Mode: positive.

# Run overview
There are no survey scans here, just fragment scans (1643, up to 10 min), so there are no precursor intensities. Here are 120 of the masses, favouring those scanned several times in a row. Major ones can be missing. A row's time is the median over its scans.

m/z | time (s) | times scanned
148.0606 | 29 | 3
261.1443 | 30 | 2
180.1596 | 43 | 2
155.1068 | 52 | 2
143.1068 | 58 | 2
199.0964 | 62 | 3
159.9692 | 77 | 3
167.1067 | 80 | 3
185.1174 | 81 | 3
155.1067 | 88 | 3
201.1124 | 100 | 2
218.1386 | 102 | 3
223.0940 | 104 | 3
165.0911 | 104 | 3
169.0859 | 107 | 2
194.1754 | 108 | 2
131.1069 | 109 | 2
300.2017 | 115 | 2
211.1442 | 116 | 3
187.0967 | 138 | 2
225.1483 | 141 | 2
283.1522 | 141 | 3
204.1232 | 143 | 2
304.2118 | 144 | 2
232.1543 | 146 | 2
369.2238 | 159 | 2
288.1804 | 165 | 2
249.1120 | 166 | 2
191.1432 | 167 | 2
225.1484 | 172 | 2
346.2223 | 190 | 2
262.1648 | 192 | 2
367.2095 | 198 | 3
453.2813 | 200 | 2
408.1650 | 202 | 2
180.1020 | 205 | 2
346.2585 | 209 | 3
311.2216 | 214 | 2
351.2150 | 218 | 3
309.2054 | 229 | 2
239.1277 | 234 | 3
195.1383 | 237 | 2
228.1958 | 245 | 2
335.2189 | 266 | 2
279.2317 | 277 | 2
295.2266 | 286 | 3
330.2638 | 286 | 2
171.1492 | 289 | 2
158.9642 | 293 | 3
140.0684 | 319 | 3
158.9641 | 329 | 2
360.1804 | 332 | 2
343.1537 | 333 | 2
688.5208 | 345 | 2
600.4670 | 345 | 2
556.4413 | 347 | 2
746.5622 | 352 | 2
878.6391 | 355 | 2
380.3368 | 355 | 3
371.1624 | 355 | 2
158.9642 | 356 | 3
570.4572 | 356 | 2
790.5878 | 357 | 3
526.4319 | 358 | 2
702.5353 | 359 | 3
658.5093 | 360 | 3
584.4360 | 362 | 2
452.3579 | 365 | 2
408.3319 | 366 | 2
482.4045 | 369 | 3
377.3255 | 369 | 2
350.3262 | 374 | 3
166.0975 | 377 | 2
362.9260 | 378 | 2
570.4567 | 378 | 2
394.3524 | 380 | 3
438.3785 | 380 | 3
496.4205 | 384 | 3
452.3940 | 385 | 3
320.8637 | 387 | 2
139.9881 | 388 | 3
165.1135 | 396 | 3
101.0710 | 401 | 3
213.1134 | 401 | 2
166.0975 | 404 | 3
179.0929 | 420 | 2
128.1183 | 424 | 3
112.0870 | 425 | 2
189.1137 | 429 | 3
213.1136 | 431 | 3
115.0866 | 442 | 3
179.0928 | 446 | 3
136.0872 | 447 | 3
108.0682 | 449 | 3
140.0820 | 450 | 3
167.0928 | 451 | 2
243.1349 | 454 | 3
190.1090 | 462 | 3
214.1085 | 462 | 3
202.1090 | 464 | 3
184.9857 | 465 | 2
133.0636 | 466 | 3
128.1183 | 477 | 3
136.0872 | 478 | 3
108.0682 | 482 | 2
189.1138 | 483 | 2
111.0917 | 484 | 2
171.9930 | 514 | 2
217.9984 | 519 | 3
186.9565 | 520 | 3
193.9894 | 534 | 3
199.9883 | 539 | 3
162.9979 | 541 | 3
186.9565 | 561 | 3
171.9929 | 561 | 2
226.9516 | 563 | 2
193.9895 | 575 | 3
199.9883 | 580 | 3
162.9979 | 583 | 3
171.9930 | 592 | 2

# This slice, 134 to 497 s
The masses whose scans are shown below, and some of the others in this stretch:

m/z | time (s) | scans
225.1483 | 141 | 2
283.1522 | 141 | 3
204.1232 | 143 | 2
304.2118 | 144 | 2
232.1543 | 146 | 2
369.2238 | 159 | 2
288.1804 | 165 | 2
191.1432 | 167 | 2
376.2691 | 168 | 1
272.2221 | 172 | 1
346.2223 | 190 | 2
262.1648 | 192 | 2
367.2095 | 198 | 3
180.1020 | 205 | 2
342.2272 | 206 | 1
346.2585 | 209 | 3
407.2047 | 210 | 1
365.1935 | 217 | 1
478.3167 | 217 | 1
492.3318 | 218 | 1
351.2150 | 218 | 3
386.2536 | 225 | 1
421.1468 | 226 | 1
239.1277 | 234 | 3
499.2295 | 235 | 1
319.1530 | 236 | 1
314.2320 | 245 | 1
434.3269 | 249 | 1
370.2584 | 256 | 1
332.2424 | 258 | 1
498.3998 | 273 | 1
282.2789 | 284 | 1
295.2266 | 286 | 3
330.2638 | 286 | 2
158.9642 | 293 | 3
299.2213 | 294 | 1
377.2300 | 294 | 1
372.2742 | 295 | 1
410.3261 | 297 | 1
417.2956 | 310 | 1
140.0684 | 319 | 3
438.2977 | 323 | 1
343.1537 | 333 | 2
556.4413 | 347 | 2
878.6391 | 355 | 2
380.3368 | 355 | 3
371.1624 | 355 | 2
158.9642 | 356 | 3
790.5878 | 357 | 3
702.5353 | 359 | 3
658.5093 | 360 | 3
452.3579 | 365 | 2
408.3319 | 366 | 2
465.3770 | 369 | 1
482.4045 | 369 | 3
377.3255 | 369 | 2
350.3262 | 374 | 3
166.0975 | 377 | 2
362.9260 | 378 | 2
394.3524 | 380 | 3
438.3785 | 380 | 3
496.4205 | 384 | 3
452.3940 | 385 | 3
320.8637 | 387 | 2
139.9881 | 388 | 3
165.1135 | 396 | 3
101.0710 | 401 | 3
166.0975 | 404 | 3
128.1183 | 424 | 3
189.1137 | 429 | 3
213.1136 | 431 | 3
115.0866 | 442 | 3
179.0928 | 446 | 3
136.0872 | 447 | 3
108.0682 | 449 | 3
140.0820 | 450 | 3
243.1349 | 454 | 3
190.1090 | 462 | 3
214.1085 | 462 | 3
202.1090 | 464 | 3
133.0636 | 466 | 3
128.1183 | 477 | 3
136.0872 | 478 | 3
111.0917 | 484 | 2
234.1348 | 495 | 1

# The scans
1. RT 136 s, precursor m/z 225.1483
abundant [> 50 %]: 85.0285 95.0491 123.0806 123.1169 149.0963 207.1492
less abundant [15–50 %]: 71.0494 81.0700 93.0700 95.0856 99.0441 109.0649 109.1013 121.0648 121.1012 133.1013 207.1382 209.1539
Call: The ion is C13H21O3+. Estimated probability 1.00.
Assigned peaks: 71.0494: C4H7O+; 81.0700: C6H9+; 85.0285: C4H5O2+; 93.0700: C7H9+; 95.0491: C6H7O+; 95.0856: C7H11+; 99.0441: C5H7O2+; 109.0649: C7H9O+; 109.1013: C8H13+; 121.0648: C8H9O+; 121.1012: C9H13+; 123.0806: C8H11O+; 123.1169: C9H15+; 133.1013: C10H13+ (C3H8O3 lost); 149.0963: C10H13O+ (C3H8O2 lost); 207.1382: C13H19O2+ (H2O lost)

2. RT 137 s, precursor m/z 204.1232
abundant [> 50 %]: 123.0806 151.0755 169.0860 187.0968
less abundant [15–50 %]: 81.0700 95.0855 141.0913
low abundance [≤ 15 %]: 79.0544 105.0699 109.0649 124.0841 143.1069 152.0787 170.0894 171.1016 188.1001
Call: The ion is C9H18NO4+. Estimated probability 1.00.
Assigned peaks: 79.0544: C6H7+; 81.0700: C6H9+; 95.0855: C7H11+; 105.0699: C8H9+; 109.0649: C7H9O+; 123.0806: C8H11O+; 141.0913: C8H13O2+ (CH5NO2 lost); 143.1069: C8H15O2+ (CH3NO2 lost); 151.0755: C9H11O2+ (2 H2O + NH3 lost); 169.0860: C9H13O3+ (H2O + NH3 lost); 187.0968: C9H15O4+ (NH3 lost)

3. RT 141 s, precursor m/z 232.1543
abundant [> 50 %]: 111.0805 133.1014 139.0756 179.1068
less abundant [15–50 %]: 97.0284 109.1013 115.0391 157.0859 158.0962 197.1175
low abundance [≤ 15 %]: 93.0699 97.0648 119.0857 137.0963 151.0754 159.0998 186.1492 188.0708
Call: The ion is C11H22NO4+. Estimated probability 1.00.
Assigned peaks: 93.0699: C7H9+; 97.0284: C5H5O2+; 97.0648: C6H9O+; 109.1013: C8H13+; 111.0805: C7H11O+; 115.0391: C5H7O3+; 119.0857: C9H11+; 133.1014: C10H13+; 137.0963: C9H13O+; 139.0756: C8H11O2+; 151.0754: C9H11O2+; 157.0859: C8H13O3+ (C3H9NO lost); 179.1068: C11H15O2+ (2 H2O + NH3 lost); 186.1492: C10H20NO2+ (CH2O2 lost); 197.1175: C11H17O3+ (H2O + NH3 lost)

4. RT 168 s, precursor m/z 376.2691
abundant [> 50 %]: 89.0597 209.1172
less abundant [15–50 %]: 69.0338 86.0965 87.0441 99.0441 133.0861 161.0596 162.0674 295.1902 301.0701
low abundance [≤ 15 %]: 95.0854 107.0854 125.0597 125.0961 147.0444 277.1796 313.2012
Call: Ion formula probably C19H38NO6+. Estimated probability 0.58.
Assigned peaks: 69.0338: C4H5O+; 86.0965: C5H12N+; 87.0441: C4H7O2+; 89.0597: C4H9O2+; 95.0854: C7H11+; 99.0441: C5H7O2+; 107.0854: C8H11+; 125.0597: C7H9O2+; 125.0961: C8H13O+; 133.0861: C6H13O3+; 147.0444: C9H7O2+; 161.0596: C10H9O2+; 162.0674: C10H10O2+•; 277.1796: C17H25O3+; 295.1902: C17H27O4+; 313.2012: C17H29O5+

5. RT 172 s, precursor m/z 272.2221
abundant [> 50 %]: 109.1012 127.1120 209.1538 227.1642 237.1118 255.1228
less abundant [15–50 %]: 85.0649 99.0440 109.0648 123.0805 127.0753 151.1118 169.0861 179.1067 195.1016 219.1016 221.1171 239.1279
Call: Ion C15H30NO3+, likely [M+NH4]+ of C15H26O3; structure open. Estimated probability 0.85.
Assigned peaks: 85.0649: C5H9O+; 99.0440: C5H7O2+; 109.0648: C7H9O+; 109.1012: C8H13+; 123.0805: C8H11O+; 127.0753: C7H11O2+; 127.1120: C8H15O+; 209.1538: C13H21O2+; 227.1642: C13H23O3+ (C2H7N lost)

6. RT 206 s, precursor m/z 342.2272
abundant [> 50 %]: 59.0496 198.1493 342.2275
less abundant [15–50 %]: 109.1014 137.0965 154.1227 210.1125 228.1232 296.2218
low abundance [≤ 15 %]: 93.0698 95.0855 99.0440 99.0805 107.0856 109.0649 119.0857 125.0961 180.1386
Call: Ion C18H32NO5+, likely [M+H]+ of C18H31NO5; structure open. This scan alone may not settle the call. Estimated probability 0.80.
Assigned peaks: 59.0496: C3H7O+; 93.0698: C7H9+; 95.0855: C7H11+; 99.0440: C5H7O2+; 99.0805: C6H11O+; 107.0856: C8H11+; 109.0649: C7H9O+; 109.1014: C8H13+; 119.0857: C9H11+; 125.0961: C8H13O+; 137.0965: C9H13O+; 154.1227: C9H16NO+; 180.1386: C11H18NO+; 198.1493: C11H20NO2+; 210.1125: C11H16NO3+; 228.1232: C11H18NO4+; 296.2218: C17H30NO3+ (CH2O2 lost); 342.2275: precursor

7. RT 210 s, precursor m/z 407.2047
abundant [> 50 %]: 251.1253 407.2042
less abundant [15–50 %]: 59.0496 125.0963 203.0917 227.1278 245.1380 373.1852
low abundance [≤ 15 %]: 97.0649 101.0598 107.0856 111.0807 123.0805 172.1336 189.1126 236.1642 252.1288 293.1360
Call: Ion C20H32NaO7+, likely [M+Na]+ of C20H32O7; structure open. This scan alone may not settle the call. Estimated probability 0.74.
Assigned peaks: 59.0496: C3H7O+; 97.0649: C6H9O+; 101.0598: C5H9O2+; 107.0856: C8H11+; 111.0807: C7H11O+; 123.0805: C8H11O+; 125.0963: C8H13O+; 189.1126: C9H17O4+; 203.0917: C9H15O5+; 227.1278: C12H19O4+; 245.1380: C12H21O5+; 251.1253: C12H20NaO4+; 293.1360: C14H22NaO5+; 407.2042: precursor

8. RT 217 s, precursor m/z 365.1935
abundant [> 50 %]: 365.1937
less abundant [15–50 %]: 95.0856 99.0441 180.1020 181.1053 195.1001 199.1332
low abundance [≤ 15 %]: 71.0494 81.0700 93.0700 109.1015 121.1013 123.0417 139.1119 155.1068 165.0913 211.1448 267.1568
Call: Ion formula probably C18H30NaO6+. This scan alone may not settle the call. Estimated probability 0.77.
Assigned peaks: 71.0494: C4H7O+; 81.0700: C6H9+; 93.0700: C7H9+; 95.0856: C7H11+; 99.0441: C5H7O2+; 109.1015: C8H13+; 121.1013: C9H13+; 123.0417: C5H8NaO2+; 139.1119: C9H15O+; 155.1068: C9H15O2+; 165.0913: C10H13O2+; 195.1001: C9H16NaO3+; 199.1332: C11H19O3+; 267.1568: C13H24NaO4+ (C5H6O2 lost); 365.1937: precursor

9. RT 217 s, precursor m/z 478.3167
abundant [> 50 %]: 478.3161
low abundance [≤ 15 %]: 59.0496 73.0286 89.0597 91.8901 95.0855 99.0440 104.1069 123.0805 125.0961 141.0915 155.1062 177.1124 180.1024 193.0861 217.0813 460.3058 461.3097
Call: Ion formula probably C27H44NO6+. Estimated probability 0.58.
Assigned peaks: 59.0496: C3H7O+; 73.0286: C3H5O2+; 95.0855: C7H11+; 99.0440: C5H7O2+; 104.1069: C5H14NO+; 123.0805: C8H11O+; 125.0961: C8H13O+; 141.0915: C8H13O2+; 155.1062: C9H15O2+; 180.1024: C10H14NO2+; 193.0861: C11H13O3+; 460.3058: C27H42NO5+ (H2O lost); 478.3161: precursor

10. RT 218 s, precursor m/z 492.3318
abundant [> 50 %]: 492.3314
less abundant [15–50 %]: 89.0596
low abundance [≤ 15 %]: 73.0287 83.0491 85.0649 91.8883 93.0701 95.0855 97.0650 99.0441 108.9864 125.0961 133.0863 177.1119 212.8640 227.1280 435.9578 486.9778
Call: Ion formula probably C28H46NO6+. Estimated probability 0.81.
Assigned peaks: 73.0287: C3H5O2+; 83.0491: C5H7O+; 85.0649: C5H9O+; 93.0701: C7H9+; 95.0855: C7H11+; 97.0650: C6H9O+; 99.0441: C5H7O2+; 125.0961: C8H13O+; 227.1280: C12H19O4+; 492.3314: precursor

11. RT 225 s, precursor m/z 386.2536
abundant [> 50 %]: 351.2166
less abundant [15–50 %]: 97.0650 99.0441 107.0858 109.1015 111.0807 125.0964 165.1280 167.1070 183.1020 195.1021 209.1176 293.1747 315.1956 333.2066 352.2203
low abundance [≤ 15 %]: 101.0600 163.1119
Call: Ion formula probably C20H36NO6+. Estimated probability 0.85.
Assigned peaks: 97.0650: C6H9O+; 99.0441: C5H7O2+; 101.0600: C5H9O2+; 107.0858: C8H11+; 109.1015: C8H13+; 111.0807: C7H11O+; 125.0964: C8H13O+; 163.1119: C11H15O+; 165.1280: C11H17O+; 167.1070: C10H15O2+; 183.1020: C10H15O3+; 195.1021: C11H15O3+; 209.1176: C12H17O3+; 293.1747: C17H25O4+; 315.1956: C20H27O3+; 333.2066: C20H29O4+ (2 H2O + NH3 lost); 351.2166: C20H31O5+ (H2O + NH3 lost)

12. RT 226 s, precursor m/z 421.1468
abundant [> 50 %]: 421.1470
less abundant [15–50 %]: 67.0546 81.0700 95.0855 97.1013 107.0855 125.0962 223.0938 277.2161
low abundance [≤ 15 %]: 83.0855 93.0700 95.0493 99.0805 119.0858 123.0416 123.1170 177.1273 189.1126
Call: Ion formula probably C19H26NaO9+. Estimated probability 0.80.
Assigned peaks: 67.0546: C5H7+; 81.0700: C6H9+; 83.0855: C6H11+; 93.0700: C7H9+; 95.0493: C6H7O+; 95.0855: C7H11+; 97.1013: C7H13+; 99.0805: C6H11O+; 107.0855: C8H11+; 119.0858: C9H11+; 123.0416: C5H8NaO2+; 123.1170: C9H15+; 125.0962: C8H13O+; 177.1273: C12H17O+; 189.1126: C9H17O4+; 223.0938: C10H16NaO4+; 421.1470: precursor

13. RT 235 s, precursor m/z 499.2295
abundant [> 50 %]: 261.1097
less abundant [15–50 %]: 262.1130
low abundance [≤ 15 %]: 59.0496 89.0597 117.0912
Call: Ion formula probably C26H36NaO8+. This ion alone may not settle the call. Estimated probability 0.61.
Assigned peaks: 59.0496: C3H7O+; 89.0597: C4H9O2+; 117.0912: C6H13O2+; 261.1097: C13H18NaO4+

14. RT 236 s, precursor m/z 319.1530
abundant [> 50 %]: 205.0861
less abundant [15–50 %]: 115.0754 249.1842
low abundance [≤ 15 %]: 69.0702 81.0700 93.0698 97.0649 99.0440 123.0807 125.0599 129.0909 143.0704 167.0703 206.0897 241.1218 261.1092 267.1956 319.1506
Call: Fragments with one fitting formula: 167.0703 C9H11O3+, 143.0704 C7H11O3+, 129.0909 C7H13O2+, 125.0599 C7H9O2+, 123.0807 C8H11O+, 115.0754 C6H11O2+, 99.0440 C5H7O2+, 97.0649 C6H9O+, 81.0700 C6H9+, 69.0702 C5H9+. Tentative formulas, best first: C18H23O5+, score 0.26. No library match.

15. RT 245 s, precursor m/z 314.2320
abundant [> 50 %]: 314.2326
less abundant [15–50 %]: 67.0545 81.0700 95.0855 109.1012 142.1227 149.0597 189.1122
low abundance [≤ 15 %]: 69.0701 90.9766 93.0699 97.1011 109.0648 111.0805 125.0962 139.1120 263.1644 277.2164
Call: Ion formula probably C17H32NO4+. Estimated probability 0.79.
Assigned peaks: 67.0545: C5H7+; 69.0701: C5H9+; 81.0700: C6H9+; 93.0699: C7H9+; 95.0855: C7H11+; 97.1011: C7H13+; 109.0648: C7H9O+; 109.1012: C8H13+; 111.0805: C7H11O+; 125.0962: C8H13O+; 139.1120: C9H15O+; 142.1227: C8H16NO+; 149.0597: C9H9O2+; 189.1122: C9H17O4+; 314.2326: precursor

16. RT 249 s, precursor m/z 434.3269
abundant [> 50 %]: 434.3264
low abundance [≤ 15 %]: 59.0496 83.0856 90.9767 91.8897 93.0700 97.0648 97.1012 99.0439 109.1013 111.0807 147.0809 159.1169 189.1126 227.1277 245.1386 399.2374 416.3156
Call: Ion formula probably C26H44NO4+. Estimated probability 0.87.
Assigned peaks: 59.0496: C3H7O+; 83.0856: C6H11+; 93.0700: C7H9+; 97.0648: C6H9O+; 97.1012: C7H13+; 99.0439: C5H7O2+; 109.1013: C8H13+; 111.0807: C7H11O+; 147.0809: C10H11O+; 159.1169: C12H15+; 189.1126: C9H17O4+; 227.1277: C12H19O4+; 416.3156: C26H42NO3+ (H2O lost); 434.3264: precursor

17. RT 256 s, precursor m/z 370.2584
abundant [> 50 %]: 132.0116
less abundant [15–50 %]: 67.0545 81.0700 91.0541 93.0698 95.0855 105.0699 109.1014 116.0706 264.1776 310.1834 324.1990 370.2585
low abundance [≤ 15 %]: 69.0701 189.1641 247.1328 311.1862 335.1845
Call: The ion is C20H36NO5+. This scan alone may not settle the call.

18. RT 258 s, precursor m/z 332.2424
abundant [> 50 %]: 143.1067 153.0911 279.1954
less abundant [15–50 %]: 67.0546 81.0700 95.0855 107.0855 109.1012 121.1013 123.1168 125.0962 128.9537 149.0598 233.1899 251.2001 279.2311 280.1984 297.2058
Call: Tentatively 5-oxoheptadecanedioic acid, O=C(O)CCCCCCCCCCCC(=O)CCCC(=O)O or a related isomer (C17H30O5, [M+NH4]+). Estimated probability 0.51. Class: Fatty Acyls.
Assigned peaks: 67.0546: C5H7+; 81.0700: C6H9+; 95.0855: C7H11+; 107.0855: C8H11+; 109.1012: C8H13+; 121.1013: C9H13+; 123.1168: C9H15+; 125.0962: C8H13O+; 143.1067: C8H15O2+; 149.0598: C9H9O2+; 153.0911: C9H13O2+; 233.1899: C16H25O+; 251.2001: C16H27O2+; 279.1954: C17H27O3+ (2 H2O + NH3 lost); 297.2058: C17H29O4+ (H2O + NH3 lost)

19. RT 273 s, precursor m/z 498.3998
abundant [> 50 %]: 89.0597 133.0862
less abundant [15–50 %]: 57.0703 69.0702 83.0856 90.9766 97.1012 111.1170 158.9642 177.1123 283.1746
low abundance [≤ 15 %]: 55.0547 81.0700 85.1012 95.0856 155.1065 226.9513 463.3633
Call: Ion C25H56NO8+, likely [M+NH4]+ of C25H52O8; structure open. Estimated probability 0.84.
Assigned peaks: 55.0547: C4H7+; 57.0703: C4H9+; 69.0702: C5H9+; 81.0700: C6H9+; 83.0856: C6H11+; 85.1012: C6H13+; 89.0597: C4H9O2+; 95.0856: C7H11+; 97.1012: C7H13+; 111.1170: C8H15+; 133.0862: C6H13O3+; 155.1065: C9H15O2+; 177.1123: C8H17O4+; 283.1746: C12H27O7+; 463.3633: C25H51O7+ (H2O + NH3 lost)
Possible structures for C25H52O8 [M+NH4]+ (probability): CCCCCCCCCCCC(O)COCCOCCOCCOCCOCCOCCO (in silico), p=0.10; CCCCCCCCCCCOCCOCCOCCOCCOCCOCCOCCO, p=0.04; other, p=0.86

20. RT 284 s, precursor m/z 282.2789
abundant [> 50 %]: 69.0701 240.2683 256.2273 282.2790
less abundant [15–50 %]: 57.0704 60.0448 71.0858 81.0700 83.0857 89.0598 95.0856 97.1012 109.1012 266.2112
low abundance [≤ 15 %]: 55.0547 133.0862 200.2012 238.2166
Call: Ion C18H36NO+, likely [M+H]+ of C18H35NO; structure open. Estimated probability 0.79.
Assigned peaks: 55.0547: C4H7+; 57.0704: C4H9+; 60.0448: C2H6NO+; 69.0701: C5H9+; 71.0858: C5H11+; 81.0700: C6H9+; 83.0857: C6H11+; 95.0856: C7H11+; 97.1012: C7H13+; 109.1012: C8H13+; 200.2012: C12H26NO+ (C6H10 lost); 238.2166: C15H28NO+ (C3H8 lost); 240.2683: C16H34N+ (C2H2O lost); 282.2790: precursor

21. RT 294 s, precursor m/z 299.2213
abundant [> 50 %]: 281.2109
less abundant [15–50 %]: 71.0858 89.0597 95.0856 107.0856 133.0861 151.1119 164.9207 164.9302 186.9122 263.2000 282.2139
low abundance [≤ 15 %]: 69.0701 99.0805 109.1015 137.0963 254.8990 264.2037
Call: Ion C17H31O4+, likely [M+H]+ of C17H30O4; structure open. Estimated probability 0.95.
Assigned peaks: 69.0701: C5H9+; 71.0858: C5H11+; 95.0856: C7H11+; 99.0805: C6H11O+; 107.0856: C8H11+; 109.1015: C8H13+; 137.0963: C9H13O+; 151.1119: C10H15O+; 263.2000: C17H27O2+ (2 H2O lost); 281.2109: C17H29O3+ (H2O lost)

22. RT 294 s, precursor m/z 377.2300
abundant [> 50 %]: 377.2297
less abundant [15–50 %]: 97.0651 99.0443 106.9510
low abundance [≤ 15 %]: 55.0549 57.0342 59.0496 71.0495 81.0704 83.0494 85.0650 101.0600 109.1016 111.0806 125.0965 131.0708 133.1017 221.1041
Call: Ion C20H34NaO5+, likely [M+Na]+ of C20H34O5; structure open. This ion alone may not settle the call. Estimated probability 0.92.
Assigned peaks: 55.0549: C4H7+; 57.0342: C3H5O+; 59.0496: C3H7O+; 71.0495: C4H7O+; 81.0704: C6H9+; 83.0494: C5H7O+; 85.0650: C5H9O+; 97.0651: C6H9O+; 99.0443: C5H7O2+; 101.0600: C5H9O2+; 109.1016: C8H13+; 111.0806: C7H11O+; 125.0965: C8H13O+; 131.0708: C6H11O3+; 133.1017: C10H13+; 377.2297: precursor

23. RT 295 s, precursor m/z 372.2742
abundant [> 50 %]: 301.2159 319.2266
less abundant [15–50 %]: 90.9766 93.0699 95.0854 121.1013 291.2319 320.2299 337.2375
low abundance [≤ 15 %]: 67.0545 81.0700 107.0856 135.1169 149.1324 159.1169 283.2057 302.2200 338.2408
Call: Comes out with scan 22, and the two masses fit one molecule, C20H34O5, as [M+Na]+ there and [M+NH4]+ here. So this ion is probably C20H38NO5+.
Assigned peaks: 67.0545: C5H7+; 81.0700: C6H9+; 93.0699: C7H9+; 95.0854: C7H11+; 107.0856: C8H11+; 121.1013: C9H13+; 135.1169: C10H15+; 149.1324: C11H17+; 159.1169: C12H15+; 283.2057: C20H27O+; 291.2319: C19H31O2+; 301.2159: C20H29O2+; 319.2266: C20H31O3+ (2 H2O + NH3 lost); 337.2375: C20H33O4+ (H2O + NH3 lost)

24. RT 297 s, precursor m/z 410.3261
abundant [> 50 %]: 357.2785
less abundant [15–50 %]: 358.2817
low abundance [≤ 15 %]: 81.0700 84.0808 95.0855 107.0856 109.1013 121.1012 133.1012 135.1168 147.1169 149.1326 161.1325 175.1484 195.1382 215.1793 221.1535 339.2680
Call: The ion is C24H44NO4+. Estimated probability 1.00. Class: Steroids and steroid derivatives.
Assigned peaks: 81.0700: C6H9+; 95.0855: C7H11+; 107.0856: C8H11+; 109.1013: C8H13+; 121.1012: C9H13+; 133.1012: C10H13+; 135.1168: C10H15+; 147.1169: C11H15+; 149.1326: C11H17+; 161.1325: C12H17+; 175.1484: C13H19+; 195.1382: C12H19O2+; 215.1793: C16H23+; 221.1535: C14H21O2+; 339.2680: C24H35O+; 357.2785: C24H37O2+ (2 H2O + NH3 lost)

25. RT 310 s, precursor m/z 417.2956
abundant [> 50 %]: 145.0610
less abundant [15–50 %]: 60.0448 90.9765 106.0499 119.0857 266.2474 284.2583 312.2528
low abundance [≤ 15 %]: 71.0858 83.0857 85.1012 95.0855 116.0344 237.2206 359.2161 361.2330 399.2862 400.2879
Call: Ion C21H41N2O6+, likely [M+H]+ of C21H40N2O6; structure open. Estimated probability 0.94. Class: Carboxylic acids and derivatives.
Assigned peaks: 60.0448: C2H6NO+; 71.0858: C5H11+; 83.0857: C6H11+; 85.1012: C6H13+; 95.0855: C7H11+; 106.0499: C3H8NO3+; 116.0344: C4H6NO3+; 119.0857: C9H11+; 145.0610: C5H9N2O3+; 237.2206: C16H29O+; 266.2474: C17H32NO+; 284.2583: C17H34NO2+; 312.2528: C18H34NO3+; 361.2330: C17H33N2O6+ (C4H8 lost); 399.2862: C21H39N2O5+ (H2O lost)
Possible structures for C21H40N2O6 [M+H]+ (probability): CCCCCCCCCCCCCC(O)CC(=O)NCC(=O)NC(CO)C(=O)O (in silico), p=0.15; CC(C)CCCCCCCCCCC(O)CC(=O)NCC(=O)NC(CO)C(=O)O (in silico), p=0.06; other, p=0.79

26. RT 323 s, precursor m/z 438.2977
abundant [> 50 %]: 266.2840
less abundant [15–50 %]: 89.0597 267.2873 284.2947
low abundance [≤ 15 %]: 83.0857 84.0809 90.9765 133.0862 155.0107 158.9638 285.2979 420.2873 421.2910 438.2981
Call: Level 3: C21H44NO6P | [M+H]+ | LPE O-16:1 or isomer.
Assigned peaks: 83.0857: C6H11+; 84.0809: C5H10N+; 155.0107: C3H8O5P+; 266.2840: C18H36N+; 284.2947: C18H38NO+; 438.2981: precursor

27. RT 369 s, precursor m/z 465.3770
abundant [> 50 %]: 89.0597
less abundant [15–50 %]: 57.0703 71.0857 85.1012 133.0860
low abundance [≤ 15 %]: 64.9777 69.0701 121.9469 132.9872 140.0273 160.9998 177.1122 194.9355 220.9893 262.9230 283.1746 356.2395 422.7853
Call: Ion C25H53O7+, likely [M+H]+ of C25H52O7; structure open. Estimated probability 0.94. Class: Organooxygen compounds.
Assigned peaks: 57.0703: C4H9+; 69.0701: C5H9+; 71.0857: C5H11+; 85.1012: C6H13+; 283.1746: C12H27O7+

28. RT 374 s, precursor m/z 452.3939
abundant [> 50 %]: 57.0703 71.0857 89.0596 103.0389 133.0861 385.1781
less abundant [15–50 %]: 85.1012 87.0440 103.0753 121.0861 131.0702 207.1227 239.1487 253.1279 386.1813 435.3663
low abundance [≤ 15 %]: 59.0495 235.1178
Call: Ion C24H54NO6+, likely [M+NH4]+ of C24H50O6; structure open. Estimated probability 0.92.
Assigned peaks: 57.0703: C4H9+; 59.0495: C3H7O+; 71.0857: C5H11+; 85.1012: C6H13+; 87.0440: C4H7O2+; 103.0389: C4H7O3+; 103.0753: C5H11O2+; 121.0861: C5H13O3+; 131.0702: C6H11O3+; 207.1227: C9H19O5+; 239.1487: C10H23O6+
Possible structures for C24H50O6 [M+NH4]+ (probability): CCCCCCCCCCCCCCOCCOCCOCCOCCOCCO, p=0.49; other, p=0.51

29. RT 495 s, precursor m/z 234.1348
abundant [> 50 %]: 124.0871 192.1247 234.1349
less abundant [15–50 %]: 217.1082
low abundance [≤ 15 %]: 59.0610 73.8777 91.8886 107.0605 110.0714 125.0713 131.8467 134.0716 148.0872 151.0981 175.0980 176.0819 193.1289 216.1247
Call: The ion is C11H16N5O+. Estimated probability 0.99.
Assigned peaks: 59.0610: C2H7N2+; 107.0605: C6H7N2+; 110.0714: C5H8N3+; 124.0871: C6H10N3+; 125.0713: C6H9N2O+; 134.0716: C7H8N3+; 148.0872: C8H10N3+ (C3H6N2O lost); 151.0981: C7H11N4+ (C4H5NO lost); 175.0980: C9H11N4+ (C2H5NO lost); 176.0819: C9H10N3O+ (C2H6N2 lost); 192.1247: C9H14N5+ (C2H2O lost); 216.1247: C11H14N5+ (H2O lost); 217.1082: C11H13N4O+ (NH3 lost); 234.1349: precursor

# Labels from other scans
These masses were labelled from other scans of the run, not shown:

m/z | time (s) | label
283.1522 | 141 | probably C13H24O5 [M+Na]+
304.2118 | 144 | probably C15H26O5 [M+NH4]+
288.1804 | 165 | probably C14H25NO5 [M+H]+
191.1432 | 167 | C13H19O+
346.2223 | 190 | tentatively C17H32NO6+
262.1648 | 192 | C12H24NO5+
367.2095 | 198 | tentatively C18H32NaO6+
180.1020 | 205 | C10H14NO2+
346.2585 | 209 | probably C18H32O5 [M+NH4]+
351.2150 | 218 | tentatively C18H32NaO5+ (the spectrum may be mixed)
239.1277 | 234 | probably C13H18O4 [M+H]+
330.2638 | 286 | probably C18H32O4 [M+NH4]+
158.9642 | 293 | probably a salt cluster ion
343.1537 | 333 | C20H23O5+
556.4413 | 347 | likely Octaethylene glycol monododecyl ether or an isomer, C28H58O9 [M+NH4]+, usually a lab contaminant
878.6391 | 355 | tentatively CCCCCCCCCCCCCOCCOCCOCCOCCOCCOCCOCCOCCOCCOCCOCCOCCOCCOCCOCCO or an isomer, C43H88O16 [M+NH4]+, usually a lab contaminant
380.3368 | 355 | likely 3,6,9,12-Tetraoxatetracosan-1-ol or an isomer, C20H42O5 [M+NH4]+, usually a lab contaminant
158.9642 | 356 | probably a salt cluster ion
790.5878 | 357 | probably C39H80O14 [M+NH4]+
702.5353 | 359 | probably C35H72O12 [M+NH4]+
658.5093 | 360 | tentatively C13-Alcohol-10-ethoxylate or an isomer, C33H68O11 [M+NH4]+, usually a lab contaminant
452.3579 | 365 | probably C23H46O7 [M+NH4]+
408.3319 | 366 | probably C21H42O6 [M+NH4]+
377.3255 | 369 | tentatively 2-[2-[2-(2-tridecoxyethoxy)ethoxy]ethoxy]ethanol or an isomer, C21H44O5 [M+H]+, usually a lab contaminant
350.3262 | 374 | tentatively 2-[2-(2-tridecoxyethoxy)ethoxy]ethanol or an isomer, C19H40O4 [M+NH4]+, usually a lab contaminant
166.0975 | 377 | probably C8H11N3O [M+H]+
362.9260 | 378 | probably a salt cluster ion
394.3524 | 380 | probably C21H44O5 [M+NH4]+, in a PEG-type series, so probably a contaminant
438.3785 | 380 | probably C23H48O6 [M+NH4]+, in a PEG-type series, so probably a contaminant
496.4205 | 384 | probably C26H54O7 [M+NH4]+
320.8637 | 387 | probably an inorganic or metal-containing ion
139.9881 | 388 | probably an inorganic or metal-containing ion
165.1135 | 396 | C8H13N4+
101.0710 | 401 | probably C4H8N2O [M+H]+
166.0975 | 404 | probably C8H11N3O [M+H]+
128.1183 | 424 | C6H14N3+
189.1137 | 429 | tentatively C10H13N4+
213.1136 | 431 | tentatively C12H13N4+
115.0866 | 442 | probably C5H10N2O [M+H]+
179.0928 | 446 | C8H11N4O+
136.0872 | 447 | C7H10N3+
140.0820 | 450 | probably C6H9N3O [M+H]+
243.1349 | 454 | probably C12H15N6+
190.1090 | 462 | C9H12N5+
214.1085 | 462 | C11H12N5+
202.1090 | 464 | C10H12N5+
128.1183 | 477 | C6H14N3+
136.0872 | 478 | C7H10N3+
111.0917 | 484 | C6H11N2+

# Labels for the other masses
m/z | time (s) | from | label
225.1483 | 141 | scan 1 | C13H21O3+
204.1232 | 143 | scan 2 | C9H18NO4+
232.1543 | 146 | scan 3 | C11H22NO4+
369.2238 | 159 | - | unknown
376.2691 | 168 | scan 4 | tentatively C19H38NO6+
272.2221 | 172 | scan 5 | probably C15H26O3 [M+NH4]+
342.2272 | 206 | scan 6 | probably C18H31NO5 [M+H]+
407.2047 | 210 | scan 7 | probably C20H32O7 [M+Na]+
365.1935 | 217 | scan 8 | tentatively C18H30NaO6+
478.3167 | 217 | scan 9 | tentatively C27H44NO6+
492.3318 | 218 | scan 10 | tentatively C28H46NO6+
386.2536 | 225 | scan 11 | tentatively C20H36NO6+
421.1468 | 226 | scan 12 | tentatively C19H26NaO9+
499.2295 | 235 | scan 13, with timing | probably [2M+Na]+ of the molecule that gives 239.1277 (C13H18O4)
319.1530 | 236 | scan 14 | unknown
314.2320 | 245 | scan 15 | tentatively C17H32NO4+
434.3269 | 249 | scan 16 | tentatively C26H44NO4+
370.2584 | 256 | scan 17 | probably C20H36NO5+
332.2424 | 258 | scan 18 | tentatively 5-oxoheptadecanedioic acid or an isomer, C17H30O5 [M+NH4]+
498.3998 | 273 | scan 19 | probably C25H52O8 [M+NH4]+
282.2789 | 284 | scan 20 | probably C18H35NO [M+H]+
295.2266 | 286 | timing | probably [M+H-H2O]+ of the molecule that gives 330.2638 (C18H32O4)
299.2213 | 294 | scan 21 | probably C17H30O4 [M+H]+
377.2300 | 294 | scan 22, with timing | probably [M+Na]+ of the molecule that gives 372.2742 (C20H34O5)
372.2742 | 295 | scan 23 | probably C20H34O5 [M+NH4]+
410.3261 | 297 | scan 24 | C24H44NO4+
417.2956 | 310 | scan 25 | probably C21H40N2O6 [M+H]+
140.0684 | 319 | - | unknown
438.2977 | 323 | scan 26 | tentatively LPE O-16:1 or an isomer, C21H44NO6P [M+H]+
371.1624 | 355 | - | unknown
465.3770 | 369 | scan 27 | probably C25H52O7 [M+H]+
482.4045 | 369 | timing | probably [M+NH4]+ of the molecule that gives 465.3770 (C25H52O7)
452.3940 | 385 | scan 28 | probably C24H50O6 [M+NH4]+
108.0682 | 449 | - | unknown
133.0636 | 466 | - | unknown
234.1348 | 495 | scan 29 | C11H16N5O+

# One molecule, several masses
- At 234 s, 2 masses probably come from one molecule, C13H18O4: 239.1277 [M+H]+ and 499.2295 [2M+Na]+.
- At 286 s, 2 masses probably come from one molecule, C18H32O4: 330.2638 [M+NH4]+ and 295.2266 [M+H-H2O]+.
- At 295 s, 2 masses probably come from one molecule, C20H34O5: 372.2742 [M+NH4]+ and 377.2300 [M+Na]+.
- At 369 s, 2 masses probably come from one molecule, C25H52O7: 465.3770 [M+H]+ and 482.4045 [M+NH4]+.